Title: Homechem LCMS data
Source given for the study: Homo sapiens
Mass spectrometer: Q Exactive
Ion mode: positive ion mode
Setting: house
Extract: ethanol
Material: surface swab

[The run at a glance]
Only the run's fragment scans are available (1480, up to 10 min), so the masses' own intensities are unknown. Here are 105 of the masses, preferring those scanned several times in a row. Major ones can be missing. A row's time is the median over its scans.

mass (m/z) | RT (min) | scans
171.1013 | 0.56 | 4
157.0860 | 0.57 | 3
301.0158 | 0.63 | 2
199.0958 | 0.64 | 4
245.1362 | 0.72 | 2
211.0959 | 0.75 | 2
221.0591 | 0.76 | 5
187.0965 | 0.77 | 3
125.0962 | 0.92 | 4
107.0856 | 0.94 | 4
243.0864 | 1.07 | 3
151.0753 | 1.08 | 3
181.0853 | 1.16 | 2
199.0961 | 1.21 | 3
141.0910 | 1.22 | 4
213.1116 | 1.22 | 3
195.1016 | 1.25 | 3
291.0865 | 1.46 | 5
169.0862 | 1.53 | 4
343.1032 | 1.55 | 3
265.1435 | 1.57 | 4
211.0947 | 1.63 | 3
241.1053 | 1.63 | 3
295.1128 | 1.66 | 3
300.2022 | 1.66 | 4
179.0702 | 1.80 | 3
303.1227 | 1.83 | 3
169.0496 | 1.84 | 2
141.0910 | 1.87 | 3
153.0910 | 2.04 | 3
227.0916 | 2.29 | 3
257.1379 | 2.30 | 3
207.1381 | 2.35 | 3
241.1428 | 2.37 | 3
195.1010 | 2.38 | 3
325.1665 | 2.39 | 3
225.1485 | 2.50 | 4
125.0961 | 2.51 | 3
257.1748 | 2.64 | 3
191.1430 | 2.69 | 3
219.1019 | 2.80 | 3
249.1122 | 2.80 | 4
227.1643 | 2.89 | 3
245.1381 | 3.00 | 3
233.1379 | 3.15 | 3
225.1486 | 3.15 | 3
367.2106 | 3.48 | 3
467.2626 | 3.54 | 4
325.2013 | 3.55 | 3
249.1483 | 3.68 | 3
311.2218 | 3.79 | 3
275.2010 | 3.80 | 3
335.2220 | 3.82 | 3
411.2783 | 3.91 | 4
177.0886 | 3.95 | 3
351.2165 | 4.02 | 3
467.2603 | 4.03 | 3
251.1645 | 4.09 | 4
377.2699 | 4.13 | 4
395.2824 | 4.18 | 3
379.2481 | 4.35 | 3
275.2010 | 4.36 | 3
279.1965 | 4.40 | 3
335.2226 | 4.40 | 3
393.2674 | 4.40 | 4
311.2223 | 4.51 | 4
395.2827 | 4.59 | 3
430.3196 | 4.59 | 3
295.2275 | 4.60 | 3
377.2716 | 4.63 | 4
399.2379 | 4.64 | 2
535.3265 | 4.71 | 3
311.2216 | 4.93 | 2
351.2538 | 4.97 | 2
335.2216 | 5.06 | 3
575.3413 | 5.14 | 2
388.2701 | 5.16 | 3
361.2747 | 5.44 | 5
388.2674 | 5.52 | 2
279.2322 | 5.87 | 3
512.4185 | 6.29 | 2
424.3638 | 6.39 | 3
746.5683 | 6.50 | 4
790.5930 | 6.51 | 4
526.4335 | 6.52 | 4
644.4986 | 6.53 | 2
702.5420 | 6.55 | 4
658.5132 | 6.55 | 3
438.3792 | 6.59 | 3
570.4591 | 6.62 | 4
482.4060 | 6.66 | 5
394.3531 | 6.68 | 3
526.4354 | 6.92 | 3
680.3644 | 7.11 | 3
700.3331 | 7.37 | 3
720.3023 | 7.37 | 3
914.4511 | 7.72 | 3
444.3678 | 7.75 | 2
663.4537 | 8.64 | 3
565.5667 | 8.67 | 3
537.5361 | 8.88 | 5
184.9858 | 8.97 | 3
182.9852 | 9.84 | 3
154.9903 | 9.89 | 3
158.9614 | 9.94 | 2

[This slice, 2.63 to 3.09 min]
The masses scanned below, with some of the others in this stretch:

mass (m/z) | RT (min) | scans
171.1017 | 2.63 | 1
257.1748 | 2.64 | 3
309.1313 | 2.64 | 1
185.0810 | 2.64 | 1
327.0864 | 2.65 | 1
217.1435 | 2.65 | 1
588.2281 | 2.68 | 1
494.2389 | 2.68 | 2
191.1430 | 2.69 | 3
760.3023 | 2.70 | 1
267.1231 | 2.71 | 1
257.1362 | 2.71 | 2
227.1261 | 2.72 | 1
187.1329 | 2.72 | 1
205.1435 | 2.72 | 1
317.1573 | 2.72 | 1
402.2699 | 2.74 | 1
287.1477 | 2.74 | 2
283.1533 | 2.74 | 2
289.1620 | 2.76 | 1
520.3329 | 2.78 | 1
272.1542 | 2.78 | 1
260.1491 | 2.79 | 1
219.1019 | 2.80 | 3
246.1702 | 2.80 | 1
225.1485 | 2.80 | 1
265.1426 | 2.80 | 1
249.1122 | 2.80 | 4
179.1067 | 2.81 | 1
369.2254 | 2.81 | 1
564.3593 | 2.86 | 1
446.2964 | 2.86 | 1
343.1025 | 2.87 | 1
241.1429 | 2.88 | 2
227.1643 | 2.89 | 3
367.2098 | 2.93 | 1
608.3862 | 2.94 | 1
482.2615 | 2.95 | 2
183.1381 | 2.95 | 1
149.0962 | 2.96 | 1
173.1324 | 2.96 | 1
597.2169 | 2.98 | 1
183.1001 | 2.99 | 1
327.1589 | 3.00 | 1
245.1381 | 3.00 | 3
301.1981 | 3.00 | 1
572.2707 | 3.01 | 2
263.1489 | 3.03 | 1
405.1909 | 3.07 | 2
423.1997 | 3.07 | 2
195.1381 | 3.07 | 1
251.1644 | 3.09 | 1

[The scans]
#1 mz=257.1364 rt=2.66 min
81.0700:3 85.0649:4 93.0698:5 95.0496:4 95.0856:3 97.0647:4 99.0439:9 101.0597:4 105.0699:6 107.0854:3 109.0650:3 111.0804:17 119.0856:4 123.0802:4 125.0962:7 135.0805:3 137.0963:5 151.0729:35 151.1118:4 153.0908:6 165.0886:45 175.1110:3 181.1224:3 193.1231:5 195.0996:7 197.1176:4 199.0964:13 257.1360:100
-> Tentative composition C11H22NaO5+. This ion alone may not settle the call.
Peak formulas, by exact mass:
  257.1360 C11H22NaO5+ precursor
  197.1176 C11H17O3+
  195.0996 C9H16NaO3+ (loss of C2H6O2)
  181.1224 C11H17O2+
  165.0886 C8H14NaO2+ (loss of C3H8O3)
  153.0908 C9H13O2+
  151.1118 C10H15O+
  151.0729 C7H12NaO2+
  137.0963 C9H13O+
  135.0805 C9H11O+
  123.0802 C8H11O+
  119.0856 C9H11+
  111.0804 C7H11O+
  109.0650 C7H9O+
  107.0854 C8H11+
  105.0699 C8H9+
  101.0597 C5H9O2+
  99.0439 C5H7O2+
  97.0647 C6H9O+
  95.0856 C7H11+
  95.0496 C6H7O+
  93.0698 C7H9+
  85.0649 C5H9O+
  81.0700 C6H9+

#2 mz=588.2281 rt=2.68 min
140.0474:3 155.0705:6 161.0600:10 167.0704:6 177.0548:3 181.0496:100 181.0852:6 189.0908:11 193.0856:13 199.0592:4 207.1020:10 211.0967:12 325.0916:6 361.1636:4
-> Tentative composition C26H38NO14+. This scan alone may not settle the call.
Peak formulas, by exact mass:
  325.0916 C15H17O8+
  211.0967 C11H15O4+
  207.1020 C12H15O3+
  193.0856 C11H13O3+
  189.0908 C12H13O2+
  181.0852 C10H13O3+
  181.0496 C9H9O4+
  167.0704 C9H11O3+
  161.0600 C10H9O2+
  155.0705 C8H11O3+

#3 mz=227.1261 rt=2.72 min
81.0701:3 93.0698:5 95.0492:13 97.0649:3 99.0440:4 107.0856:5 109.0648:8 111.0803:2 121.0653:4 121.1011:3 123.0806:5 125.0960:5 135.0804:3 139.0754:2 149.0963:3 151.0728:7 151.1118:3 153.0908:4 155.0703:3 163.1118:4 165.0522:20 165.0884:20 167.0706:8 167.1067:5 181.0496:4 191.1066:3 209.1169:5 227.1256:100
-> Tentative composition C10H20NaO4+. This spectrum alone may not be enough to confirm it.
Peak formulas, by exact mass:
  227.1256 C10H20NaO4+ precursor
  167.1067 C10H15O2+
  165.0884 C8H14NaO2+ (loss of C2H6O2)
  153.0908 C9H13O2+
  151.1118 C10H15O+
  151.0728 C7H12NaO2+ (loss of C3H8O2)
  149.0963 C10H13O+
  139.0754 C8H11O2+
  135.0804 C9H11O+
  123.0806 C8H11O+
  121.0653 C8H9O+
  111.0803 C7H11O+
  109.0648 C7H9O+
  107.0856 C8H11+
  99.0440 C5H7O2+
  97.0649 C6H9O+
  95.0492 C6H7O+
  93.0698 C7H9+
  81.0701 C6H9+

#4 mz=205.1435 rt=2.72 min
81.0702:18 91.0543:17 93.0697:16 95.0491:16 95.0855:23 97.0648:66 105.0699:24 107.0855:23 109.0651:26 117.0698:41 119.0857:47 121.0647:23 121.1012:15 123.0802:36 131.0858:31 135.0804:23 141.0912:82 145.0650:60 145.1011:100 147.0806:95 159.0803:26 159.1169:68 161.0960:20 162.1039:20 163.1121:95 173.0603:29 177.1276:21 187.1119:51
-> Likely formula C10H20O4 ([M+H]+, ion C10H21O4+).

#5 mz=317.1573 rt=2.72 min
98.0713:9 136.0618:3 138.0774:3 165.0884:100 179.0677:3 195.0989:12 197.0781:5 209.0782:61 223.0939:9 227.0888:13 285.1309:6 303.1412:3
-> Tentative composition C13H26NaO7+. This ion alone may not settle the call.
Peak formulas, by exact mass:
  285.1309 C12H22NaO6+ (loss of CH4O)
  227.0888 C9H16NaO5+ (loss of C4H10O2)
  197.0781 C8H14NaO4+
  195.0989 C9H16NaO3+
  165.0884 C8H14NaO2+

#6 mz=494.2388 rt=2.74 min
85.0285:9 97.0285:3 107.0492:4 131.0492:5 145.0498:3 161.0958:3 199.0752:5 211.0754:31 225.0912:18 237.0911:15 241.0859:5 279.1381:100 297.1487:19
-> Likely formula C25H32O9 ([M+NH4]+, ion C25H36NO9+). Some main peaks are unassigned, so the spectrum may be mixed.

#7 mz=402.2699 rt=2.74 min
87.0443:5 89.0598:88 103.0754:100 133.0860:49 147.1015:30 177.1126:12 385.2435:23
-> [M+NH4]+ of C17H36O9, probably COCCOCCOCCOCCOCCOCCOCCOCCO. Likely class: Organooxygen compounds.
Structure candidates for C17H36O9 [M+NH4]+, most likely first:
  COCCOCCOCCOCCOCCOCCOCCOCCO (77%)
  other (23%)
Peak formulas, by exact mass:
  385.2435 C17H37O9+ (loss of NH3)
  177.1126 C8H17O4+
  147.1015 C7H15O3+ from *CCOCCOCCOC
  133.0860 C6H13O3+
  103.0754 C5H11O2+ from *CCOCCOC
  89.0598 C4H9O2+
  87.0443 C4H7O2+

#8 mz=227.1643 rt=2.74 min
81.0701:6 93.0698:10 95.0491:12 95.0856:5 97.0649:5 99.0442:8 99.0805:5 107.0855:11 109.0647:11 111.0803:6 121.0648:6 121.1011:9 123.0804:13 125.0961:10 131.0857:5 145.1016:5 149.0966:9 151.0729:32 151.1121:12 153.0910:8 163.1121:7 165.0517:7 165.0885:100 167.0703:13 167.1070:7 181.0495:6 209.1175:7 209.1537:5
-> The ion is C13H23O3+. Some main peaks are unassigned, so the spectrum may be mixed.

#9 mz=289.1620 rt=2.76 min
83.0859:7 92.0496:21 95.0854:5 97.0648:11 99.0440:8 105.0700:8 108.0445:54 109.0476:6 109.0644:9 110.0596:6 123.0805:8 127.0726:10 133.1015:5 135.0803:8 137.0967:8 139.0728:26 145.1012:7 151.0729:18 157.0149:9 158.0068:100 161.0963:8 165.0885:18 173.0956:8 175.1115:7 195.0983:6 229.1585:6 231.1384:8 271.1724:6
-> Small ions: 145.1012 C11H13+, 137.0967 C9H13O+, 135.0803 C9H11O+, 133.1015 C10H13+, 123.0805 C8H11O+, 108.0445 C6H6NO+, 105.0700 C8H9+, 97.0648 C6H9O+, 95.0854 C7H11+, 92.0496 C6H6N+, 83.0859 C6H11+.

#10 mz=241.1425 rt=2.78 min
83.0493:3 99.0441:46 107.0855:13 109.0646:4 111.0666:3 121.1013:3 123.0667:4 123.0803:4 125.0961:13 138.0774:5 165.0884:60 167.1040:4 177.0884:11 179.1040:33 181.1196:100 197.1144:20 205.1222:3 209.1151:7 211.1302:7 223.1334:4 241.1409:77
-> Small ions: 138.0774 C5H8N5+, 107.0855 C8H11+, 99.0441 C5H7O2+.

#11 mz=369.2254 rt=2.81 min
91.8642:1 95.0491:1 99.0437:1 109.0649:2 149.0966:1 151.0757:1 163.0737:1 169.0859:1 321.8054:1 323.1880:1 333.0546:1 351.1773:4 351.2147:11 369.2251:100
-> Likely formula C18H34O6 ([M+Na]+, ion C18H34NaO6+). This scan alone may not settle the call.
Structure candidates for C18H34O6 [M+Na]+, most likely first:
  Phloionic acid, O=C(O)CCCCCCCC(O)C(O)CCCCCCCC(=O)O (12%)
  13-(2,3-dihydroxycyclopentyl)-6,7-dihydroxytridecanoic acid, O=C(O)CCCCC(O)C(O)CCCCCCC1CCC(O)C1O (3%)
  other (85%)
Peak formulas, by exact mass:
  369.2251 C18H34NaO6+ precursor
  351.2147 C18H32NaO5+ (loss of H2O)
  169.0859 C9H13O3+
  163.0737 C8H12NaO2+
  151.0757 C9H11O2+
  149.0966 C10H13O+
  109.0649 C7H9O+
  99.0437 C5H7O2+
  95.0491 C6H7O+

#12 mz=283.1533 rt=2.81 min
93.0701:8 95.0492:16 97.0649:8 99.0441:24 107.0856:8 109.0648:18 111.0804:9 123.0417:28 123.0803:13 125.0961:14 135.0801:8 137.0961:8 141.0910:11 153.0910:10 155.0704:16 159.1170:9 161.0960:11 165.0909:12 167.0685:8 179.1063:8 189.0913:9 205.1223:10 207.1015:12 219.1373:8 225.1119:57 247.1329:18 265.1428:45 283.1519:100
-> Precursor loses H2O to 265.1428, 2 H2O to 247.1329, CH2O2 + H2O to 219.1373, C6H10O4 to 137.0961. Small ions: 159.1170 C12H15+, 155.0704 C8H11O3+, 141.0910 C8H13O2+, 137.0961 C9H13O+, 123.0803 C8H11O+, 111.0804 C7H11O+, 109.0648 C7H9O+, 107.0856 C8H11+, 99.0441 C5H7O2+, 97.0649 C6H9O+, 95.0492 C6H7O+, 93.0701 C7H9+.

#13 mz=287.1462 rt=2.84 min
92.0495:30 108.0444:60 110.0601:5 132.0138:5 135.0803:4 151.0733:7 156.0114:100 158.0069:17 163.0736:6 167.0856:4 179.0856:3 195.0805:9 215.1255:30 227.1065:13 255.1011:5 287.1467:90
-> Tentative composition C12H24NaO6+. This scan alone may not settle the call. Some main peaks are unassigned, so the spectrum may be mixed.

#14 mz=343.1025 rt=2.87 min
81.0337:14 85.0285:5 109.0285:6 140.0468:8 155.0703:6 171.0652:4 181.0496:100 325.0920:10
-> [M+H-H2O]+ of C15H20O10; a weak lead is COc1cc(C(=O)OCC2OC(O)C(O)C(O)C2O)cc(OC)c1O or something close to it.
Peak formulas, by exact mass:
  325.0920 C15H17O8+ (loss of H2O)
  181.0496 C9H9O4+
  155.0703 C8H11O3+
  109.0285 C6H5O2+
  85.0285 C4H5O2+
  81.0337 C5H5O+

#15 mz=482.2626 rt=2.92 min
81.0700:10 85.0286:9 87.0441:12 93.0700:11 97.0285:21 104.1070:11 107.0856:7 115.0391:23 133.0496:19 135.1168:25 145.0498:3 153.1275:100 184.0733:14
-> Tentative composition C21H40NO11+. This scan alone may not settle the call.
Peak formulas, by exact mass:
  153.1275 C10H17O+
  135.1168 C10H15+
  133.0496 C5H9O4+
  115.0391 C5H7O3+
  107.0856 C8H11+
  97.0285 C5H5O2+
  93.0700 C7H9+
  87.0441 C4H7O2+
  85.0286 C4H5O2+
  81.0700 C6H9+

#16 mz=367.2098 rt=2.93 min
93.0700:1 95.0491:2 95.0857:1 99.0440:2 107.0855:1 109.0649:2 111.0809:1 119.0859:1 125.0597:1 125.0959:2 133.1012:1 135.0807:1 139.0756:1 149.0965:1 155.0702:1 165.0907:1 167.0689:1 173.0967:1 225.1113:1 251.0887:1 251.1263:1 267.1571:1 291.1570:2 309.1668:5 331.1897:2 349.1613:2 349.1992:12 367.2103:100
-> Likely formula C18H32O6 ([M+Na]+, ion C18H32NaO6+).
Peak formulas, by exact mass:
  367.2103 C18H32NaO6+ precursor
  349.1992 C18H30NaO5+ (loss of H2O)
  309.1668 C15H26NaO5+ (loss of C3H6O)
  291.1570 C15H24NaO4+ (loss of C3H8O2)
  267.1571 C13H24NaO4+
  251.1263 C12H20NaO4+
  251.0887 C11H16NaO5+
  225.1113 C12H17O4+
  173.0967 C12H13O+
  167.0689 C7H12NaO3+
  165.0907 C10H13O2+
  155.0702 C8H11O3+
  149.0965 C10H13O+
  139.0756 C8H11O2+
  135.0807 C9H11O+
  133.1012 C10H13+
  125.0597 C7H9O2+
  119.0859 C9H11+
  111.0809 C7H11O+
  109.0649 C7H9O+
  107.0855 C8H11+
  99.0440 C5H7O2+
  95.0857 C7H11+
  95.0491 C6H7O+
  93.0700 C7H9+

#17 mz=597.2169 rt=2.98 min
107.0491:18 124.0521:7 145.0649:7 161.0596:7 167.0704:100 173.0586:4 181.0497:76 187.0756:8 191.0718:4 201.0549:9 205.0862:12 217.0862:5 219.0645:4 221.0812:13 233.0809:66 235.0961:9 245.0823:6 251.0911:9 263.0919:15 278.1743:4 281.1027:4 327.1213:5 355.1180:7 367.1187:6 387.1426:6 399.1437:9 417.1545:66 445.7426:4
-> [M+H]+ of C28H36O14; a weak lead is COc1cc(C(=O)C2COC(c3cc(OC)c(OC4OC(CO)C(O)C(O)C4O)c(OC)c3)C2CO)cc(OC)c1O or something close to it. Likely class: Lignan glycosides.
Peak formulas, by exact mass:
  417.1545 C22H25O8+
  399.1437 C22H23O7+
  387.1426 C21H23O7+
  355.1180 C20H19O6+
  281.1027 C14H17O6+
  263.0919 C14H15O5+
  251.0911 C13H15O5+
  235.0961 C13H15O4+
  233.0809 C13H13O4+
  221.0812 C12H13O4+
  219.0645 C12H11O4+
  217.0862 C13H13O3+
  205.0862 C12H13O3+
  201.0549 C12H9O3+
  187.0756 C12H11O2+
  181.0497 C9H9O4+
  167.0704 C9H11O3+
  161.0596 C10H9O2+
  145.0649 C10H9O+
  107.0491 C7H7O+

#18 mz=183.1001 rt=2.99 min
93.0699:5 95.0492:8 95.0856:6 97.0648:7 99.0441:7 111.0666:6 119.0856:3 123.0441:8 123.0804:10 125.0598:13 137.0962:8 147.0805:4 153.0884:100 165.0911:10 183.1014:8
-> Precursor loses CH2O to 153.0884. Small ions: 137.0962 C9H13O+, 125.0598 C7H9O2+, 123.0804 C8H11O+, 123.0441 C7H7O2+, 111.0666 C4H7N4+, 99.0441 C5H7O2+, 97.0648 C6H9O+, 95.0856 C7H11+, 95.0492 C6H7O+, 93.0699 C7H9+.

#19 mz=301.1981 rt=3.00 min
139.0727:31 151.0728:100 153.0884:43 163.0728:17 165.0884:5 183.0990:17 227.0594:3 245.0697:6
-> Not annotated.

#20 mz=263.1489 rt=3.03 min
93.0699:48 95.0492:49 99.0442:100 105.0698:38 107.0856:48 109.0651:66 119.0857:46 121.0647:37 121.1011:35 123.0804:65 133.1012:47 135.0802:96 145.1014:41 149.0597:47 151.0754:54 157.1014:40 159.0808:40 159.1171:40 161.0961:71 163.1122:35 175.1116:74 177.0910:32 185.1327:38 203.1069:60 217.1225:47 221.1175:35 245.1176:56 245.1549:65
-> Likely formula C12H22O6 ([M+H]+, ion C12H23O6+). This scan alone may not settle the call.
Peak formulas, by exact mass:
  177.0910 C11H13O2+
  163.1122 C11H15O+
  161.0961 C11H13O+
  159.0808 C11H11O+
  151.0754 C9H11O2+
  149.0597 C9H9O2+
  145.1014 C11H13+
  135.0802 C9H11O+
  133.1012 C10H13+
  123.0804 C8H11O+
  121.0647 C8H9O+
  119.0857 C9H11+
  109.0651 C7H9O+
  107.0856 C8H11+
  105.0698 C8H9+
  99.0442 C5H7O2+
  95.0492 C6H7O+
  93.0699 C7H9+

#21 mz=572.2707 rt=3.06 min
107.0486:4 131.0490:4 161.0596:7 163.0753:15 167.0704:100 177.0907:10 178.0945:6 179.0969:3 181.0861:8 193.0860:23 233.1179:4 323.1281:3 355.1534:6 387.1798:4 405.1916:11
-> [M+NH4]+ of C27H38O12; a weak lead is Ssioriside, COc1cc(CC(CO)C(COC2OCC(O)C(O)C2O)Cc2cc(OC)c(O)c(OC)c2)cc(OC)c1O or something close to it.
Peak formulas, by exact mass:
  405.1916 C22H29O7+
  193.0860 C11H13O3+
  181.0861 C10H13O3+
  177.0907 C11H13O2+
  167.0704 C9H11O3+
  163.0753 C10H11O2+
  161.0596 C10H9O2+
  131.0490 C9H7O+

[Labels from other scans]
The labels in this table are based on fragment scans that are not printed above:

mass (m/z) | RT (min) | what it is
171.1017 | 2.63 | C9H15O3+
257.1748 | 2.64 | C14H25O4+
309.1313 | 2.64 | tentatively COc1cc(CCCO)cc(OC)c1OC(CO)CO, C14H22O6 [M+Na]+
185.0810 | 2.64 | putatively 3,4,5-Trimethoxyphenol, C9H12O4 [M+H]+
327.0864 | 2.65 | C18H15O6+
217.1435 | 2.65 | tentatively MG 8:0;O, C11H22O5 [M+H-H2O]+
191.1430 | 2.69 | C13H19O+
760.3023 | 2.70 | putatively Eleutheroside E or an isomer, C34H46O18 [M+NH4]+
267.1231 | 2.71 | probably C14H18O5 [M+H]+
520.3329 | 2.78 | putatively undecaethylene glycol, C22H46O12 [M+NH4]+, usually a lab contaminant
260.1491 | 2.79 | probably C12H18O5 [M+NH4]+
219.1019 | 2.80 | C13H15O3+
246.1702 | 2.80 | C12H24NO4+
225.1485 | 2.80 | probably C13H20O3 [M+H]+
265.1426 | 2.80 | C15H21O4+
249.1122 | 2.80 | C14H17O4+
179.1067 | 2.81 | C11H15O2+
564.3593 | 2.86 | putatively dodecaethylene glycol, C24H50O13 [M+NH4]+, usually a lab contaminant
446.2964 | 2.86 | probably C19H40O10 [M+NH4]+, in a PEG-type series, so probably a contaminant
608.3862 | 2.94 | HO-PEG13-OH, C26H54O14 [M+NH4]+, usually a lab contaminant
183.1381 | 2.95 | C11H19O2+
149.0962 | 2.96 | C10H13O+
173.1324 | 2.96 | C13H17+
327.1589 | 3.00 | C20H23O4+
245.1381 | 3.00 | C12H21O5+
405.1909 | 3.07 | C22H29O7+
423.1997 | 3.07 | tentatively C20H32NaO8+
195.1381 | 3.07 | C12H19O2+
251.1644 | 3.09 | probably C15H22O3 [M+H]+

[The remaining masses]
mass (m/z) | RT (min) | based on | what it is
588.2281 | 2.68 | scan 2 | tentatively C26H38NO14+
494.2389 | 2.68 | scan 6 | probably C25H32O9 [M+NH4]+ (the spectrum may be mixed)
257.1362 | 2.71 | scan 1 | tentatively C11H22NaO5+
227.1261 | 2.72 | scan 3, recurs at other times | tentatively C10H20NaO4+ (perhaps background, or a peak's tail)
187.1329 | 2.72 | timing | probably [M+H-H2O]+ of the molecule that gives 205.1435 (C10H20O4)
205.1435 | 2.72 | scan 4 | probably C10H20O4 [M+H]+
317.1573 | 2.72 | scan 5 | tentatively C13H26NaO7+
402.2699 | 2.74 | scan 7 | likely COCCOCCOCCOCCOCCOCCOCCOCCO, C17H36O9 [M+NH4]+, usually a lab contaminant
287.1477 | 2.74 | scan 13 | tentatively C12H24NaO6+ (the spectrum may be mixed)
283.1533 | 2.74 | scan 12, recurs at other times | not assigned (perhaps background, or a peak's tail)
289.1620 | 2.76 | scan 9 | not assigned
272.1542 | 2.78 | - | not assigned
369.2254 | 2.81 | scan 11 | probably C18H34O6 [M+Na]+
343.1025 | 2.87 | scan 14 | tentatively COc1cc(C(=O)OCC2OC(O)C(O)C(O)C2O)cc(OC)c1O or an isomer, C15H20O10 [M+H-H2O]+
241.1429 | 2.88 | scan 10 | not assigned
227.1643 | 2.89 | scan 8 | probably C13H23O3+ (the spectrum may be mixed)
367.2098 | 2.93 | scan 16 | probably C18H32O6 [M+Na]+
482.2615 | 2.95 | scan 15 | tentatively C21H40NO11+
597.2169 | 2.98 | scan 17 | tentatively COc1cc(C(=O)C2COC(c3cc(OC)c(OC4OC(CO)C(O)C(O)C4O)c(OC)c3)C2CO)cc(OC)c1O or an isomer, C28H36O14 [M+H]+
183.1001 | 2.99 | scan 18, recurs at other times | not assigned (perhaps background, or a peak's tail)
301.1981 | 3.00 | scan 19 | not assigned
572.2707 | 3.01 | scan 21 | tentatively Ssioriside or an isomer, C27H38O12 [M+NH4]+
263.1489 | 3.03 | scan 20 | probably C12H22O6 [M+H]+

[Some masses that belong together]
- At 2.72 min, 2 masses probably come from one molecule, C10H20O4: 205.1435 [M+H]+ and 187.1329 [M+H-H2O]+.